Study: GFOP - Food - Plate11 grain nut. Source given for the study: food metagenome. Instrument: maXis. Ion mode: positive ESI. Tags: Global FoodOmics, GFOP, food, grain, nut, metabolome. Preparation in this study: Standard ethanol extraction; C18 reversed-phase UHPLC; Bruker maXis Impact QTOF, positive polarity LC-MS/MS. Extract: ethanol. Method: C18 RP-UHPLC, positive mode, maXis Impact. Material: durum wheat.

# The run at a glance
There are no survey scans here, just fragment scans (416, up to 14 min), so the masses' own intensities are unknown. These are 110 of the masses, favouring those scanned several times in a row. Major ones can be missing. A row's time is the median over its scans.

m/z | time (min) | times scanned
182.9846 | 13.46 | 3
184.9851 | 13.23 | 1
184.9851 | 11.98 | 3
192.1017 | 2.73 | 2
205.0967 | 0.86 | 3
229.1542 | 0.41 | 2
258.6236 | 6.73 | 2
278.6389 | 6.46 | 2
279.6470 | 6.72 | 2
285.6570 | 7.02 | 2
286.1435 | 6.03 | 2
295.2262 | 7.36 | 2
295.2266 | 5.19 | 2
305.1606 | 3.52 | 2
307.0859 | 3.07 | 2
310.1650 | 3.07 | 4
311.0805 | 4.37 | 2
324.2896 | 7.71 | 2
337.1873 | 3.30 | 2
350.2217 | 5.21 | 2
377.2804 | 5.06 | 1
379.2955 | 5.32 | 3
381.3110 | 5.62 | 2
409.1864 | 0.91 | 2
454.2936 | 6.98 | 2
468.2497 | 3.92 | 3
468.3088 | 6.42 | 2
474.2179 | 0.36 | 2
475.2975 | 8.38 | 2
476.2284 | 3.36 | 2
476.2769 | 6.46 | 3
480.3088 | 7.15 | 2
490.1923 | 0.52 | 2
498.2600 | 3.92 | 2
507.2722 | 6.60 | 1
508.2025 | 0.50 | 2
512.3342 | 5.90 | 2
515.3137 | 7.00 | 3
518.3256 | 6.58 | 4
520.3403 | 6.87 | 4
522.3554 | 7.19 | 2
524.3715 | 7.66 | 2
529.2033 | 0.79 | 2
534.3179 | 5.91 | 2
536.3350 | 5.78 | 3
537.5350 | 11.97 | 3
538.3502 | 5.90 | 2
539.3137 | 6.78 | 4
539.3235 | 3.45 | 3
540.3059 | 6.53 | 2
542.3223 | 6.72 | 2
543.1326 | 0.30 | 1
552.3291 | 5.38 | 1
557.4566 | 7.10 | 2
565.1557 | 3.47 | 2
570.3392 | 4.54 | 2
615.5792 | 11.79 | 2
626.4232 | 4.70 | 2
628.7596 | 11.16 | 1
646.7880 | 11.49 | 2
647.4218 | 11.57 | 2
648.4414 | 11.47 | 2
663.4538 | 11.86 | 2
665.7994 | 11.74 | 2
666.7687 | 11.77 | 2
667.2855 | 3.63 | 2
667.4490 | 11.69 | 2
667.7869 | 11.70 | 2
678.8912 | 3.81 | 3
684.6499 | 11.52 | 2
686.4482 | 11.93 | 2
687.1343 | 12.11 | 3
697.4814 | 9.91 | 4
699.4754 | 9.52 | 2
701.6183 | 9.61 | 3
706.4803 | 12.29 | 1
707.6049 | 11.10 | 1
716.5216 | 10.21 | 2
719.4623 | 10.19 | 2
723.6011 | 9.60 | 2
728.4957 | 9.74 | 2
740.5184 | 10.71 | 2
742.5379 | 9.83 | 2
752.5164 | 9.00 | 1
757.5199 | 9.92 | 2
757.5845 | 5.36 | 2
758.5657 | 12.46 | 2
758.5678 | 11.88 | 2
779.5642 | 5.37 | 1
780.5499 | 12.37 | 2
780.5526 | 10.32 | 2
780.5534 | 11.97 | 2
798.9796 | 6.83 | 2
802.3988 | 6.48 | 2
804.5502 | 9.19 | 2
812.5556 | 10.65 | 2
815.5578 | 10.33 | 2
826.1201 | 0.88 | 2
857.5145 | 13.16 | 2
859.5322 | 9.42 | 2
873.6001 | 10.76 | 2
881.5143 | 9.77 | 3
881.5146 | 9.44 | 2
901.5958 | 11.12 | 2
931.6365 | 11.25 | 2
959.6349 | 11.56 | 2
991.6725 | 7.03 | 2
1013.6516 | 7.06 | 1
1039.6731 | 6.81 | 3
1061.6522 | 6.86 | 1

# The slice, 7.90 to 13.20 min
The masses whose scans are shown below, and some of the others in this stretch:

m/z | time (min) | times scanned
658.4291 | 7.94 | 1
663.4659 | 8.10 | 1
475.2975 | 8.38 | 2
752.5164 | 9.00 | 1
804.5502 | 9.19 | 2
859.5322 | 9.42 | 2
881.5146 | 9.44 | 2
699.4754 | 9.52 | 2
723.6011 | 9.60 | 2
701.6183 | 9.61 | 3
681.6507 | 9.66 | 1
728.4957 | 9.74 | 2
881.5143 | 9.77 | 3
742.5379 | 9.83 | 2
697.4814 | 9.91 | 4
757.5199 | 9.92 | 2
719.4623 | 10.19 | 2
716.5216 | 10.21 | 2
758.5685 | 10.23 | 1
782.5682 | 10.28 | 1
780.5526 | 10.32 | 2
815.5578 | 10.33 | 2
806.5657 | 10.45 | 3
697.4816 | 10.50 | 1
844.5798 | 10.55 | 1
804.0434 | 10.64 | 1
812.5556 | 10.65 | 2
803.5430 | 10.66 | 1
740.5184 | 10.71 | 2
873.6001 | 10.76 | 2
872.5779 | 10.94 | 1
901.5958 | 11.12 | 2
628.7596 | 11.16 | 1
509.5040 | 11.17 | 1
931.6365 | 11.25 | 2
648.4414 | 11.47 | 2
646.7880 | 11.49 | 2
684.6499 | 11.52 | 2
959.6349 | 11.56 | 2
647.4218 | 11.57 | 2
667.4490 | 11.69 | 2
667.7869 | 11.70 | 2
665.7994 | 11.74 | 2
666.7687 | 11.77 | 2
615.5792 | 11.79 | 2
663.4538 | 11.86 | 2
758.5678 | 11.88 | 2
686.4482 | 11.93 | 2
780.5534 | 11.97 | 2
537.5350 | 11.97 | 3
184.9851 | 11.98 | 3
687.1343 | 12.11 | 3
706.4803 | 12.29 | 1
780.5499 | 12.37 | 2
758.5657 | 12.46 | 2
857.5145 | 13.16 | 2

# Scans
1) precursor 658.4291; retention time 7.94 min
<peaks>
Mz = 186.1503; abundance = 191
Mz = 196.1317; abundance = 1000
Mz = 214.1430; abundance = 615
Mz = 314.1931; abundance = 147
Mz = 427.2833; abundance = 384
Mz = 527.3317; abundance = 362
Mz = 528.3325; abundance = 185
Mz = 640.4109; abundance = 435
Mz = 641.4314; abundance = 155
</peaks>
Best ion formula, uncertain: C33H60N3O10+.
Chance of each structure for C33H59N3O10 [M+H]+:
CC(C)C(O)C(=O)N(C)C(C(=O)OC(C(=O)N(C)C(C(=O)OC(C(=O)N(C)C(C(=O)O)C(C)C)C(C)C)C(C)C)C(C)C)C(C)C (in silico): 0.20
something else: 0.80
Assigned peaks:
m/z 186.1503 C10H20NO2+
m/z 214.1430 C11H20NO3+
m/z 314.1931 C11H28N3O7+
m/z 427.2833 C22H39N2O6+
m/z 527.3317 C27H47N2O8+
m/z 528.3325 C31H46NO6+

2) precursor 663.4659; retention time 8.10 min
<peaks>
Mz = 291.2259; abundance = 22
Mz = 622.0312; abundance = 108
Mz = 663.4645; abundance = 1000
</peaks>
Best ion formula, uncertain: C33H68NaO11+. This ion alone may not settle the call.

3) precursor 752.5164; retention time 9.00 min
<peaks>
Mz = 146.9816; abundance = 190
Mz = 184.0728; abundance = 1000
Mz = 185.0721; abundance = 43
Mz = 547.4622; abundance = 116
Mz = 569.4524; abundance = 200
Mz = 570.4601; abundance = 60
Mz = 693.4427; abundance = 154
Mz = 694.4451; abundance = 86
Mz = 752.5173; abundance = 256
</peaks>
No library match. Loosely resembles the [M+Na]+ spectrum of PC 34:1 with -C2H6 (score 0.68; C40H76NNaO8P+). Ranked ion formulas (unconfirmed): C40H76NNaO8P+, score 0.26. Losses from the precursor: C3H9N to 693.4427.

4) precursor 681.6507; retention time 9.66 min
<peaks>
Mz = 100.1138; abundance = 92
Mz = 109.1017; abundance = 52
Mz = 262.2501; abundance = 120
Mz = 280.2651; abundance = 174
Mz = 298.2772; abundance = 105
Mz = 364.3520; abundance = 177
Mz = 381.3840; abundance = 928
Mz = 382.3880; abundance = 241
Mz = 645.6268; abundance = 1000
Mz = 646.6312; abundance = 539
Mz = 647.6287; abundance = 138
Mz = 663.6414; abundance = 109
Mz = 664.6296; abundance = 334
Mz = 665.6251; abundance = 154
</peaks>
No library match. No formula scored well. Losses from the precursor: H2O to 663.6414. Fragments with one fitting formula: 109.1017 C8H13+.

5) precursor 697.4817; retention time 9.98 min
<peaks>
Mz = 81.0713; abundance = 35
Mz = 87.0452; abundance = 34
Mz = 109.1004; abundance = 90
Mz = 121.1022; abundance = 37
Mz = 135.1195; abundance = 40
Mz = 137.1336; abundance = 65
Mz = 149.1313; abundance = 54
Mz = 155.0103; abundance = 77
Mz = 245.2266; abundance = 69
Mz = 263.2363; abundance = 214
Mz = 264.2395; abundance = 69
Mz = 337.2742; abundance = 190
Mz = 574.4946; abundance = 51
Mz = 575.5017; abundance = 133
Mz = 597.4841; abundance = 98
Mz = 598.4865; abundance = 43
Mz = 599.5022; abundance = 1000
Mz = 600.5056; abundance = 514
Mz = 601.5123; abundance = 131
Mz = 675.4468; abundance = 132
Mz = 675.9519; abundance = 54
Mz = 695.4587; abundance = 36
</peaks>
C39H70O8P+; most likely C39H69O8P as [M+H]+. No structure assigned.
Assigned peaks:
m/z 109.1004 C8H13+
m/z 137.1336 C10H17+
m/z 155.0103 C3H8O5P+
m/z 245.2266 C18H29+
m/z 263.2363 C18H31O+
m/z 337.2742 C21H37O3+
m/z 575.5017 C37H67O4+
m/z 597.4841 C39H65O4+
m/z 599.5022 C39H67O4+ (loss of H3PO4)

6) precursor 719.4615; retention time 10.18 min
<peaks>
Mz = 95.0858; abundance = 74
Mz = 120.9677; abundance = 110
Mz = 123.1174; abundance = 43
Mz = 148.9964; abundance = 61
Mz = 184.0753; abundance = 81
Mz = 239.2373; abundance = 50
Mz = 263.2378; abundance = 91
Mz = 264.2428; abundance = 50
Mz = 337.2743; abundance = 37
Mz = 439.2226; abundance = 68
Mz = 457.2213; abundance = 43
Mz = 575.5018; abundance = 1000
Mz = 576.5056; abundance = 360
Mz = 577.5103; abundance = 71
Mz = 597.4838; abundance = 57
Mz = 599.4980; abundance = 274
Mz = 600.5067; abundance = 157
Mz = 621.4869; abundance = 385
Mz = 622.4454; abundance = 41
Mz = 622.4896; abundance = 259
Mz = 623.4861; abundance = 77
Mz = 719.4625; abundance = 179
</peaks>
Best ion formula, uncertain: C39H69NaO8P+.
Assigned peaks:
m/z 95.0858 C7H11+
m/z 120.9677 C2H2O4P+
m/z 123.1174 C9H15+
m/z 148.9964 C2H7NaO4P+
m/z 239.2373 C16H31O+
m/z 263.2378 C18H31O+
m/z 597.4838 C37H66NaO4+
m/z 599.4980 C37H68NaO4+
m/z 621.4869 C39H66NaO4+ (loss of H3PO4)
m/z 622.4896 C39H67NaO4+•
m/z 719.4625 C39H69NaO8P+ precursor

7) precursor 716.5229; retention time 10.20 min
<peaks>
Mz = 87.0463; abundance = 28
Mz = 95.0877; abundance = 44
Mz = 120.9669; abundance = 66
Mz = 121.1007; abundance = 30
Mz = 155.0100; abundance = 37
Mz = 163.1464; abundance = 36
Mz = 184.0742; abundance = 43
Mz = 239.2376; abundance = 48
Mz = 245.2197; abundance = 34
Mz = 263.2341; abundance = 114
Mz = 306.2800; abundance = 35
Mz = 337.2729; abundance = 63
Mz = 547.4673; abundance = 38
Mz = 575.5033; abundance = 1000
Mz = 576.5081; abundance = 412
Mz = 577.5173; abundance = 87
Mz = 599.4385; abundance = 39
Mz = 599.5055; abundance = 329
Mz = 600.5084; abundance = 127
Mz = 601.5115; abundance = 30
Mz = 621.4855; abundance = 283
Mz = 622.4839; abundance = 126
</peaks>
[M+H]+ of PE 34:2, C39H74NO8P (rule-based lipid annotation).
Assigned peaks:
m/z 239.2376 C16H31O+
m/z 337.2729 C21H37O3+
m/z 575.5033 C37H67O4+
m/z 577.5173 C37H69O4+
m/z 621.4855 C34H70O7P+ (loss of C5H5NO)
m/z 622.4839 C33H69NO7P+ (loss of C6H6O)

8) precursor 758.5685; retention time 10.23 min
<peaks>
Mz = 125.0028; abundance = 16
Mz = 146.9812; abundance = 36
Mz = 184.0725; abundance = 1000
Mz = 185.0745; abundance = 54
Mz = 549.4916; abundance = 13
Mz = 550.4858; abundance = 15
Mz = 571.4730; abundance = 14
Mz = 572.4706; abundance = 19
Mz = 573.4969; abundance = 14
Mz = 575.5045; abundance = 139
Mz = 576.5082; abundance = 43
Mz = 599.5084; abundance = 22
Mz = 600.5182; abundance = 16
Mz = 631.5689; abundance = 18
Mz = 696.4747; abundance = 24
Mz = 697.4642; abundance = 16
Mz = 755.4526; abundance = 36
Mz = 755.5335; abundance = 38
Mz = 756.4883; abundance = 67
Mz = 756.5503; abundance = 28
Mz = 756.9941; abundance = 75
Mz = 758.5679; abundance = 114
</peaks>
[M+H]+ of PC 34:2, C42H80NO8P.
Assigned peaks:
m/z 184.0725 C5H15NO4P+
m/z 575.5045 C37H67O4+
m/z 758.5679 C42H81NO8P+ precursor

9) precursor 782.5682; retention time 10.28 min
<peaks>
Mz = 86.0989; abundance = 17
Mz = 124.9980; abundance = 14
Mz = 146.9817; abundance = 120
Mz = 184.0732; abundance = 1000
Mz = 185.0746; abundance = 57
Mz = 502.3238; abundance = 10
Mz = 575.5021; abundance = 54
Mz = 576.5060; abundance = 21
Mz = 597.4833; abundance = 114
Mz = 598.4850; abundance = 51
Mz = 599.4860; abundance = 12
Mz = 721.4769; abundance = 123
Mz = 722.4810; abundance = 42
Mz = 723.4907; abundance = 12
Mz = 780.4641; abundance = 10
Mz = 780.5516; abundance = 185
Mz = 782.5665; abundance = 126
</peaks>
Best ion formula, uncertain: C44H81NO8P+.
Assigned peaks:
m/z 184.0732 C5H15NO4P+
m/z 575.5021 C37H67O4+
m/z 597.4833 C32H70O7P+
m/z 782.5665 C44H81NO8P+ precursor

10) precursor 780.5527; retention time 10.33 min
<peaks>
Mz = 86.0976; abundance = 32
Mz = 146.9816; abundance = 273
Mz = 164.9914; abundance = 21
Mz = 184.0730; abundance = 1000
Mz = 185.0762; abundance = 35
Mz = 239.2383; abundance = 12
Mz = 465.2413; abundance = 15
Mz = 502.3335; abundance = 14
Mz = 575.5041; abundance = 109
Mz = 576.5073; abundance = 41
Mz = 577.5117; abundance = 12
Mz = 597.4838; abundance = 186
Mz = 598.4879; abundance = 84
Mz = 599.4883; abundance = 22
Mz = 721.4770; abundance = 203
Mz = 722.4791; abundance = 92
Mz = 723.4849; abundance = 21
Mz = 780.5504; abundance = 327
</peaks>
Best ion formula, uncertain: C42H80NNaO8P+.
Assigned peaks:
m/z 146.9816 C2H5NaO4P+
m/z 721.4770 C39H71NaO8P+ (loss of C3H9N)
m/z 780.5504 C42H80NNaO8P+ precursor

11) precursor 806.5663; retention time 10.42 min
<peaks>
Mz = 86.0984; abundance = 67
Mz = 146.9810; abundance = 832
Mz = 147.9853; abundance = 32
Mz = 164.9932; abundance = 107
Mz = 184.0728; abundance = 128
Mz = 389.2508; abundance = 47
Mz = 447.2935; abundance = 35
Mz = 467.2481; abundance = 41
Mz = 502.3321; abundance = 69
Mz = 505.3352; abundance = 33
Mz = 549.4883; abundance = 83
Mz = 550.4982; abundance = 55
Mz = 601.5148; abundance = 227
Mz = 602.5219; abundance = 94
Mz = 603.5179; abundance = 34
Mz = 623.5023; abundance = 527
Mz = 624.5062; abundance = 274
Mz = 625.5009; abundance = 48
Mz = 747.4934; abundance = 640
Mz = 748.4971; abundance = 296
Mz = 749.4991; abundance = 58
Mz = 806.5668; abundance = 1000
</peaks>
Best ion formula, uncertain: C44H82NNaO8P+.
Assigned peaks:
m/z 146.9810 C2H5NaO4P+
m/z 164.9932 C2H7NaO5P+
m/z 624.5062 C35H72NNaO4P+
m/z 747.4934 C41H73NaO8P+ (loss of C3H9N)
m/z 806.5668 C44H82NNaO8P+ precursor

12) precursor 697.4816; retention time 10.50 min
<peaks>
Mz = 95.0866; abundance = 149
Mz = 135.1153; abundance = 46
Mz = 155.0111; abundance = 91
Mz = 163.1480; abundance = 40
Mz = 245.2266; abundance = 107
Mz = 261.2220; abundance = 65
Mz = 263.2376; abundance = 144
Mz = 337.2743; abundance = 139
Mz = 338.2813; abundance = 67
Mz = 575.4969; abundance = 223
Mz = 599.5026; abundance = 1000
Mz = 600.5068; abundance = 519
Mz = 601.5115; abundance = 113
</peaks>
C39H70O8P+; most likely C39H69O8P as [M+H]+. No structure assigned.
Assigned peaks:
m/z 95.0866 C7H11+
m/z 155.0111 C3H8O5P+
m/z 163.1480 C12H19+
m/z 245.2266 C18H29+
m/z 261.2220 C18H29O+
m/z 263.2376 C18H31O+
m/z 337.2743 C21H37O3+
m/z 599.5026 C39H67O4+ (loss of H3PO4)

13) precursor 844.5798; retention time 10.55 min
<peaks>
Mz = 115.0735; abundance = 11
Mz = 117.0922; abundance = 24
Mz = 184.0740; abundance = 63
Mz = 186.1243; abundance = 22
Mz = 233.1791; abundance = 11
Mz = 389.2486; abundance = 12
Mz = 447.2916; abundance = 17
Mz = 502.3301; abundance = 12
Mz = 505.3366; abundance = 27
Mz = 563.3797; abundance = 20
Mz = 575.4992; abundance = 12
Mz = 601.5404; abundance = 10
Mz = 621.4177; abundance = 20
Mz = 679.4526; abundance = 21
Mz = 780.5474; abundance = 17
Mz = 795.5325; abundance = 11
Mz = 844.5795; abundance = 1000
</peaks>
The ion is best explained as C49H83NO8P+.
Assigned peaks:
m/z 117.0922 C6H13O2+
m/z 184.0740 C5H15NO4P+
m/z 233.1791 C15H23NO+•
m/z 389.2486 C27H33O2+
m/z 447.2916 C30H39O3+
m/z 502.3301 C26H49NO6P+
m/z 780.5474 C48H77O6P+•
m/z 795.5325 C48H76O7P+
m/z 844.5795 C49H83NO8P+ precursor

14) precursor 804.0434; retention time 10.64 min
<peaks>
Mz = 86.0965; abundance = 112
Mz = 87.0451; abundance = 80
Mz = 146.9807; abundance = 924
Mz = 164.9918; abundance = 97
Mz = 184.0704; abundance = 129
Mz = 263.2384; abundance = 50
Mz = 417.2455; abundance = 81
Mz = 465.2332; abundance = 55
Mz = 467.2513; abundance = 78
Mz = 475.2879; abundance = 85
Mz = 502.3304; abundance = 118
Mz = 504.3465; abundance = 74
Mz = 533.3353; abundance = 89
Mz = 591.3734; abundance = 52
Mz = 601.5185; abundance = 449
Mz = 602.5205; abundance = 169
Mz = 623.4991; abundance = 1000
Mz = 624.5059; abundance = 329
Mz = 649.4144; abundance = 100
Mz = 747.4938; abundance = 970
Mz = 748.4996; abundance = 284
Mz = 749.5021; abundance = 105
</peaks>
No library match. No formula scored well. Fragments with one fitting formula: 87.0451 C4H7O2+, 86.0965 C5H12N+.

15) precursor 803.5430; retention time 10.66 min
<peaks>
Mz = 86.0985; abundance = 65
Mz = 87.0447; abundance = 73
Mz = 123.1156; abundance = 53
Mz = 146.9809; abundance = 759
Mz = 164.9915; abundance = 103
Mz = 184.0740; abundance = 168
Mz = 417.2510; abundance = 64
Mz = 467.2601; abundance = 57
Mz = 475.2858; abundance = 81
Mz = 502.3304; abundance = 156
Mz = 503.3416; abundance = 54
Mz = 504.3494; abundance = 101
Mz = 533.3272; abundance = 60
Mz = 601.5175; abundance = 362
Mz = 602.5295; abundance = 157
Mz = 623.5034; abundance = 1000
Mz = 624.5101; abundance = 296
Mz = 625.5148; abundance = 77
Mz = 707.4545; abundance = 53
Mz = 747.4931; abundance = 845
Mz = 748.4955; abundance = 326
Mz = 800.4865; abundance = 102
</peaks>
Best ion formula, uncertain: C48H76NaO8+. This spectrum alone may not be enough to confirm it.

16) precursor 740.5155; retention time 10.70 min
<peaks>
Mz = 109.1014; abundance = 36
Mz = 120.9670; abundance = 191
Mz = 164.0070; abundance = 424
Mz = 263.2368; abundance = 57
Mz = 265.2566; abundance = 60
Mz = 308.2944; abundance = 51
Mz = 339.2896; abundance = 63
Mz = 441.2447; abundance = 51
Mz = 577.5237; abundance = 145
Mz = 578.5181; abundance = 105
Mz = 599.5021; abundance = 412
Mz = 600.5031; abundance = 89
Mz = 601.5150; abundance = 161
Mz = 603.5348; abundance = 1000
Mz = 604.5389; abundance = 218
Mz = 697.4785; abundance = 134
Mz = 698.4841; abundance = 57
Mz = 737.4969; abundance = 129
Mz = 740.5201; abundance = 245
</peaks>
A weak lead: PE 34:1, C39H76NO8P, [M+Na]+. This ion alone may not settle the call.
Assigned peaks:
m/z 263.2368 C18H31O+
m/z 339.2896 C21H39O3+
m/z 599.5021 C37H68NaO4+
m/z 601.5150 C37H70NaO4+
m/z 603.5348 C37H72NaO4+
m/z 697.4785 C37H71NaO8P+ (loss of C2H5N)
m/z 740.5201 C39H76NNaO8P+ precursor

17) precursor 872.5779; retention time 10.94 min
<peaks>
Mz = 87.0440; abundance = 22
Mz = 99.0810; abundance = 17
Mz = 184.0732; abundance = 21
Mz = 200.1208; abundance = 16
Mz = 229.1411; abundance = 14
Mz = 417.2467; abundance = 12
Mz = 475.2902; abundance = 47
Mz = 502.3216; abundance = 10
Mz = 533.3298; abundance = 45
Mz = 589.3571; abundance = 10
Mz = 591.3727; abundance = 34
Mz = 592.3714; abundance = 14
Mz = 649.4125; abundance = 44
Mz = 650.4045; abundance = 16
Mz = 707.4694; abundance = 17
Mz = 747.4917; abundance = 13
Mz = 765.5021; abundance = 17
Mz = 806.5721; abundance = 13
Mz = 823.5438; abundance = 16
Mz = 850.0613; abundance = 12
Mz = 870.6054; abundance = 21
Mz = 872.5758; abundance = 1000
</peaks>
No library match. No formula scored well. Fragments with one fitting formula: 99.0810 C6H11O+, 87.0440 C4H7O2+.

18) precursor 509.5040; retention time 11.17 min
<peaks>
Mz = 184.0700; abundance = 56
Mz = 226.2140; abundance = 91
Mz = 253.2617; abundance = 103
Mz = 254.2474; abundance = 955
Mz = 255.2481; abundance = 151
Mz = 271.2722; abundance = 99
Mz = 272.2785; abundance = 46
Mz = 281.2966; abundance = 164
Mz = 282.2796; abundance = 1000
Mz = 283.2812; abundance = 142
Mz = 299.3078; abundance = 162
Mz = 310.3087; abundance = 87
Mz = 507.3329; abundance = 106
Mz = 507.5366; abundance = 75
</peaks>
C32H65N2O2+; most likely C32H64N2O2 as [M+H]+. No structure assigned. Class: Fatty Acyls.
Chance of each structure for C32H64N2O2 [M+H]+:
N-[2-(tetradecanoylamino)ethyl]hexadecanamide, CCCCCCCCCCCCCCCC(=O)NCCNC(=O)CCCCCCCCCCCCC: 0.50
something else: 0.50
Assigned peaks:
m/z 254.2474 C16H32NO+
m/z 281.2966 C18H37N2+
m/z 282.2796 C18H36NO+
m/z 299.3078 C18H39N2O+
m/z 310.3087 C20H40NO+

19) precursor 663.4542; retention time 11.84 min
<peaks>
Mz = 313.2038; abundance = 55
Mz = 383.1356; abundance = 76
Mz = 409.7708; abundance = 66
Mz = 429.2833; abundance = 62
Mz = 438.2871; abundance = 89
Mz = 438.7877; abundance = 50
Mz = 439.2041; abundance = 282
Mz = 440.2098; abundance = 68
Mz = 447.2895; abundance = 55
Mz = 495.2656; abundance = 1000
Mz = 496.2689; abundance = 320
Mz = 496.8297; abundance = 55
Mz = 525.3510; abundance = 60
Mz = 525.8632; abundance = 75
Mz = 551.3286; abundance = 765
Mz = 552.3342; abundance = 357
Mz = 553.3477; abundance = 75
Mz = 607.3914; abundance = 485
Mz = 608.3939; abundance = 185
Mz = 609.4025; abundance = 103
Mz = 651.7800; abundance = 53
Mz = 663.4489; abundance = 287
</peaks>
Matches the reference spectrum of Tris(2,4-di-tert-butylphenyl)phosphate. Formula C42H63O4P, ion [M+H]+, structure c1(C(C)(C)C)ccc(OP(=O)(Oc2ccc(C(C)(C)C)cc2C(C)(C)C)Oc2ccc(C(C)(C)C)cc2C(C)(C)C)c(C(C)(C)C)c1.
Assigned peaks:
m/z 439.2041 C26H32O4P+
m/z 495.2656 C30H40O4P+
m/z 551.3286 C34H48O4P+
m/z 607.3914 C38H56O4P+ (loss of C4H8)
m/z 663.4489 C42H64O4P+ precursor

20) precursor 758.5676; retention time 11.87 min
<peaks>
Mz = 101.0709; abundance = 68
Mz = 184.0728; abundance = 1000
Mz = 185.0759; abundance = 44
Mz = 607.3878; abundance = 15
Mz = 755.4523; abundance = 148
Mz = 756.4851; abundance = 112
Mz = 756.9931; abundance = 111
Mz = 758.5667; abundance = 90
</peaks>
phosphatidylcholine; PC 34:2; C42H80NO8P; [M+H]+.
Assigned peaks:
m/z 184.0728 C5H15NO4P+
m/z 758.5667 C42H81NO8P+ precursor

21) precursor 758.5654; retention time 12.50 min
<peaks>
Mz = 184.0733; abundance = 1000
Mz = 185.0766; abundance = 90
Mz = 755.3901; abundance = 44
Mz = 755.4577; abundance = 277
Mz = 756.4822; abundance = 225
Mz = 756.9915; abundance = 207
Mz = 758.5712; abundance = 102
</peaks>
Lipid: PC 34:2 (C42H80NO8P, [M+H]+).
Assigned peaks:
m/z 184.0733 C5H15NO4P+
m/z 758.5712 C42H81NO8P+ precursor

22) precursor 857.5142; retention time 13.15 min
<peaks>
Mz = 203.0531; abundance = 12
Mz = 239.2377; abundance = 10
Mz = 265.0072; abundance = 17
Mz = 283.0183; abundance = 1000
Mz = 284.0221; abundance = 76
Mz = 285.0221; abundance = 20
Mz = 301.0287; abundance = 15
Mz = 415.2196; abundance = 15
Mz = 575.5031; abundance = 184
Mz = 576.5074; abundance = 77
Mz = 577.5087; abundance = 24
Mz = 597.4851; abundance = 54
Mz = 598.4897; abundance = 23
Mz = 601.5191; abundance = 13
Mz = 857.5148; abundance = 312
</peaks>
C43H79NaO13P+; most likely C43H79O13P as [M+Na]+. No structure assigned. Class: Glycerophospholipids.
Assigned peaks:
m/z 283.0183 C6H13NaO9P+
m/z 857.5148 C43H79NaO13P+ precursor

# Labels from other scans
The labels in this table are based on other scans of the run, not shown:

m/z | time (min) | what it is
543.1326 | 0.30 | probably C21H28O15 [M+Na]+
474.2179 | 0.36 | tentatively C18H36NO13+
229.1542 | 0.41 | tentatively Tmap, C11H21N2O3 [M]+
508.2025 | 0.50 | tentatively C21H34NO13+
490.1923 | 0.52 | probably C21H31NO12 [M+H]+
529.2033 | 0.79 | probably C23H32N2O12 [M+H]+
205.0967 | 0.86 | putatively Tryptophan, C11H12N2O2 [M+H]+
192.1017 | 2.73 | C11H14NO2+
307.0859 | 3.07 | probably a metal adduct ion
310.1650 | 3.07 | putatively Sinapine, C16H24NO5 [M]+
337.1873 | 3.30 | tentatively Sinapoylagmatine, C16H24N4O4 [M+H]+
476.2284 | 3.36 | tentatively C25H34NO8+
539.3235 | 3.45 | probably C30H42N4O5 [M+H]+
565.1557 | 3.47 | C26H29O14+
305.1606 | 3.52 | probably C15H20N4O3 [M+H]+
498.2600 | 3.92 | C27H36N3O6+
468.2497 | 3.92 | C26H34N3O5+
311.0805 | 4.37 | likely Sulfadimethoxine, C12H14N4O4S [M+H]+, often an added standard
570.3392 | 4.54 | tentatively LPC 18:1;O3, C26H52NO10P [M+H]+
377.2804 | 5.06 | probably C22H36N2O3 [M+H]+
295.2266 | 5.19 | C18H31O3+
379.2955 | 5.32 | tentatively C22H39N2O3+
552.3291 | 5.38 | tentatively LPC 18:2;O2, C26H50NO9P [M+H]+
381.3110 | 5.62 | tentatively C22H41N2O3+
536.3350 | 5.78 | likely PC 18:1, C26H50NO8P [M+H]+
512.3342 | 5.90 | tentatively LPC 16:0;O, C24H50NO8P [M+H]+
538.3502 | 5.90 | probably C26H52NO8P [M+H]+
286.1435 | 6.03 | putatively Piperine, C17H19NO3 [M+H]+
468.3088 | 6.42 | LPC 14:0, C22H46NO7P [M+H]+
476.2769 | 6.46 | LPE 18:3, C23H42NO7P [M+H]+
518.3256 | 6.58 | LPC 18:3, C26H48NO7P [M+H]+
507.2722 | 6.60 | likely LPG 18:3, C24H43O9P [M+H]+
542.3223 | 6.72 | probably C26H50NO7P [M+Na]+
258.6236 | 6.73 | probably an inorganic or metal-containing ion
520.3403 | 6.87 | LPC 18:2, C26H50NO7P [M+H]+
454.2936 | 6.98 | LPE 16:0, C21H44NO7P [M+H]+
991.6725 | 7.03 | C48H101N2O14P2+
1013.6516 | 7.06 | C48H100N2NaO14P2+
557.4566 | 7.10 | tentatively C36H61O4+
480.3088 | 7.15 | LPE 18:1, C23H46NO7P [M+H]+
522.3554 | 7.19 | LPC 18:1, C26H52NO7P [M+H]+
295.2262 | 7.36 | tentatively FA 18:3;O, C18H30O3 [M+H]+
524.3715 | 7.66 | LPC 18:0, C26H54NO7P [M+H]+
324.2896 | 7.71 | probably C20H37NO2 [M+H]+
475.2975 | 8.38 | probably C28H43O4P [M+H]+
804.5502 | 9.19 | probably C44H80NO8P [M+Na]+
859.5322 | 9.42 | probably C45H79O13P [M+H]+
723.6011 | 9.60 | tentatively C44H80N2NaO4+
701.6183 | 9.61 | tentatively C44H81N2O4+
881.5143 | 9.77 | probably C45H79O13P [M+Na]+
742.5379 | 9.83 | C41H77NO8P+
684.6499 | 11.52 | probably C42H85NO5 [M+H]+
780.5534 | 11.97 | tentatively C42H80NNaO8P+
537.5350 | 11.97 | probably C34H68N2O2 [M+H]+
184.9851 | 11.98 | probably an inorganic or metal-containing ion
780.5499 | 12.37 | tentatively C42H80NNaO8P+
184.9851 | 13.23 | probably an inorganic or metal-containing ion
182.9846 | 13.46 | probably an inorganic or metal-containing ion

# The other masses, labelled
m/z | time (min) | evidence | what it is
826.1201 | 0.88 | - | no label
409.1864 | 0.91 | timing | probably [2M+H]+ of the molecule that gives 205.0967 (putatively Tryptophan)
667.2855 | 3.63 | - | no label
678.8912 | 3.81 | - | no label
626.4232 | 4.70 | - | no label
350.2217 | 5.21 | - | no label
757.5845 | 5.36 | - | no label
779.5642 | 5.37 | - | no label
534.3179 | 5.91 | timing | probably [M+Na]+ of the molecule that gives 512.3342 (tentatively LPC 16:0;O)
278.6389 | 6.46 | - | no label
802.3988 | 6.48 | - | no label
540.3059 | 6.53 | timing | probably [M+Na]+ of the molecule that gives 518.3256 (LPC 18:3)
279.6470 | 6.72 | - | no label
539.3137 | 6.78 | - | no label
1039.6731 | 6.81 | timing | probably [2M+H]+ of the molecule that gives 520.3403 (LPC 18:2)
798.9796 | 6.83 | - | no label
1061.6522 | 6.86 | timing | probably [2M+Na]+ of the molecule that gives 520.3403 (LPC 18:2)
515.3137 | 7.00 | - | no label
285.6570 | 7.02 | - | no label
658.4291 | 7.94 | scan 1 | tentatively C33H60N3O10+
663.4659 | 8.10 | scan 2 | tentatively C33H68NaO11+
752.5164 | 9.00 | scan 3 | no label
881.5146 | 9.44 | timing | probably [M+Na]+ of the molecule that gives 859.5322 (C45H79O13P)
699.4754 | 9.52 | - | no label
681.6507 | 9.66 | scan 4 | no label
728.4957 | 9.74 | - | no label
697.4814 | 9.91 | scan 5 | probably C39H69O8P [M+H]+
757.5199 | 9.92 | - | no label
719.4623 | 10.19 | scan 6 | tentatively C39H69NaO8P+
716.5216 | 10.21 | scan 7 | PE 34:2, C39H74NO8P [M+H]+
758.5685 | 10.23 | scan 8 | PC 34:2, C42H80NO8P [M+H]+
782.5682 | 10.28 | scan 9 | tentatively C44H81NO8P+
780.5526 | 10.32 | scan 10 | tentatively C42H80NNaO8P+
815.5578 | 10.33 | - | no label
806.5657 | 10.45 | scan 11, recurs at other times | tentatively C44H82NNaO8P+ (perhaps background, or a peak's tail)
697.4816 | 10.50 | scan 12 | probably C39H69O8P [M+H]+
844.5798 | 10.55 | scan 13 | C49H83NO8P+
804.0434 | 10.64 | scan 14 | no label
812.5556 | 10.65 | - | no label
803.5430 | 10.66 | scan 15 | tentatively C48H76NaO8+
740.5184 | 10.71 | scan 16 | tentatively PE 34:1, C39H76NO8P [M+Na]+
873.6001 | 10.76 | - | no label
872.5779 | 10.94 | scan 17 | no label
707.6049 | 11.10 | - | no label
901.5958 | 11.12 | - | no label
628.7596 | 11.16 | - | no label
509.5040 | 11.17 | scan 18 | probably C32H64N2O2 [M+H]+
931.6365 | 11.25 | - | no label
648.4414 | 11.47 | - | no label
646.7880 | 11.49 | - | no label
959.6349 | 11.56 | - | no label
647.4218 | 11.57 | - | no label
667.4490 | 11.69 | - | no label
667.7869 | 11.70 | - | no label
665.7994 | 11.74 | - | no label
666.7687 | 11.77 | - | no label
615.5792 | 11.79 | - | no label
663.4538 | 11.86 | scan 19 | putatively Tris(2,4-di-tert-butylphenyl)phosphate, C42H63O4P [M+H]+, usually a lab contaminant
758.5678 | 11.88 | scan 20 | PC 34:2, C42H80NO8P [M+H]+
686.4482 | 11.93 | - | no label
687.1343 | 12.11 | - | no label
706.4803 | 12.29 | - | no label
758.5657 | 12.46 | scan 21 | PC 34:2, C42H80NO8P [M+H]+
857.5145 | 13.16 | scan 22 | probably C43H79O13P [M+Na]+

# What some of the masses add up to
- At 0.86 min, 2 masses probably come from one molecule, putatively Tryptophan (C11H12N2O2): 205.0967 [M+H]+ and 409.1864 [2M+H]+.
- At 5.90 min, 2 masses probably come from one molecule, tentatively LPC 16:0;O (C24H50NO8P): 512.3342 [M+H]+ and 534.3179 [M+Na]+.
- At 6.58 min, 2 masses probably come from one molecule, LPC 18:3 (C26H48NO7P): 518.3256 [M+H]+ and 540.3059 [M+Na]+.
- At 6.87 min, 3 masses probably come from one molecule, LPC 18:2 (C26H50NO7P): 520.3403 [M+H]+, 1039.6731 [2M+H]+ and 1061.6522 [2M+Na]+.
- At 9.42 min, 2 masses probably come from one molecule, C45H79O13P: 859.5322 [M+H]+ and 881.5146 [M+Na]+.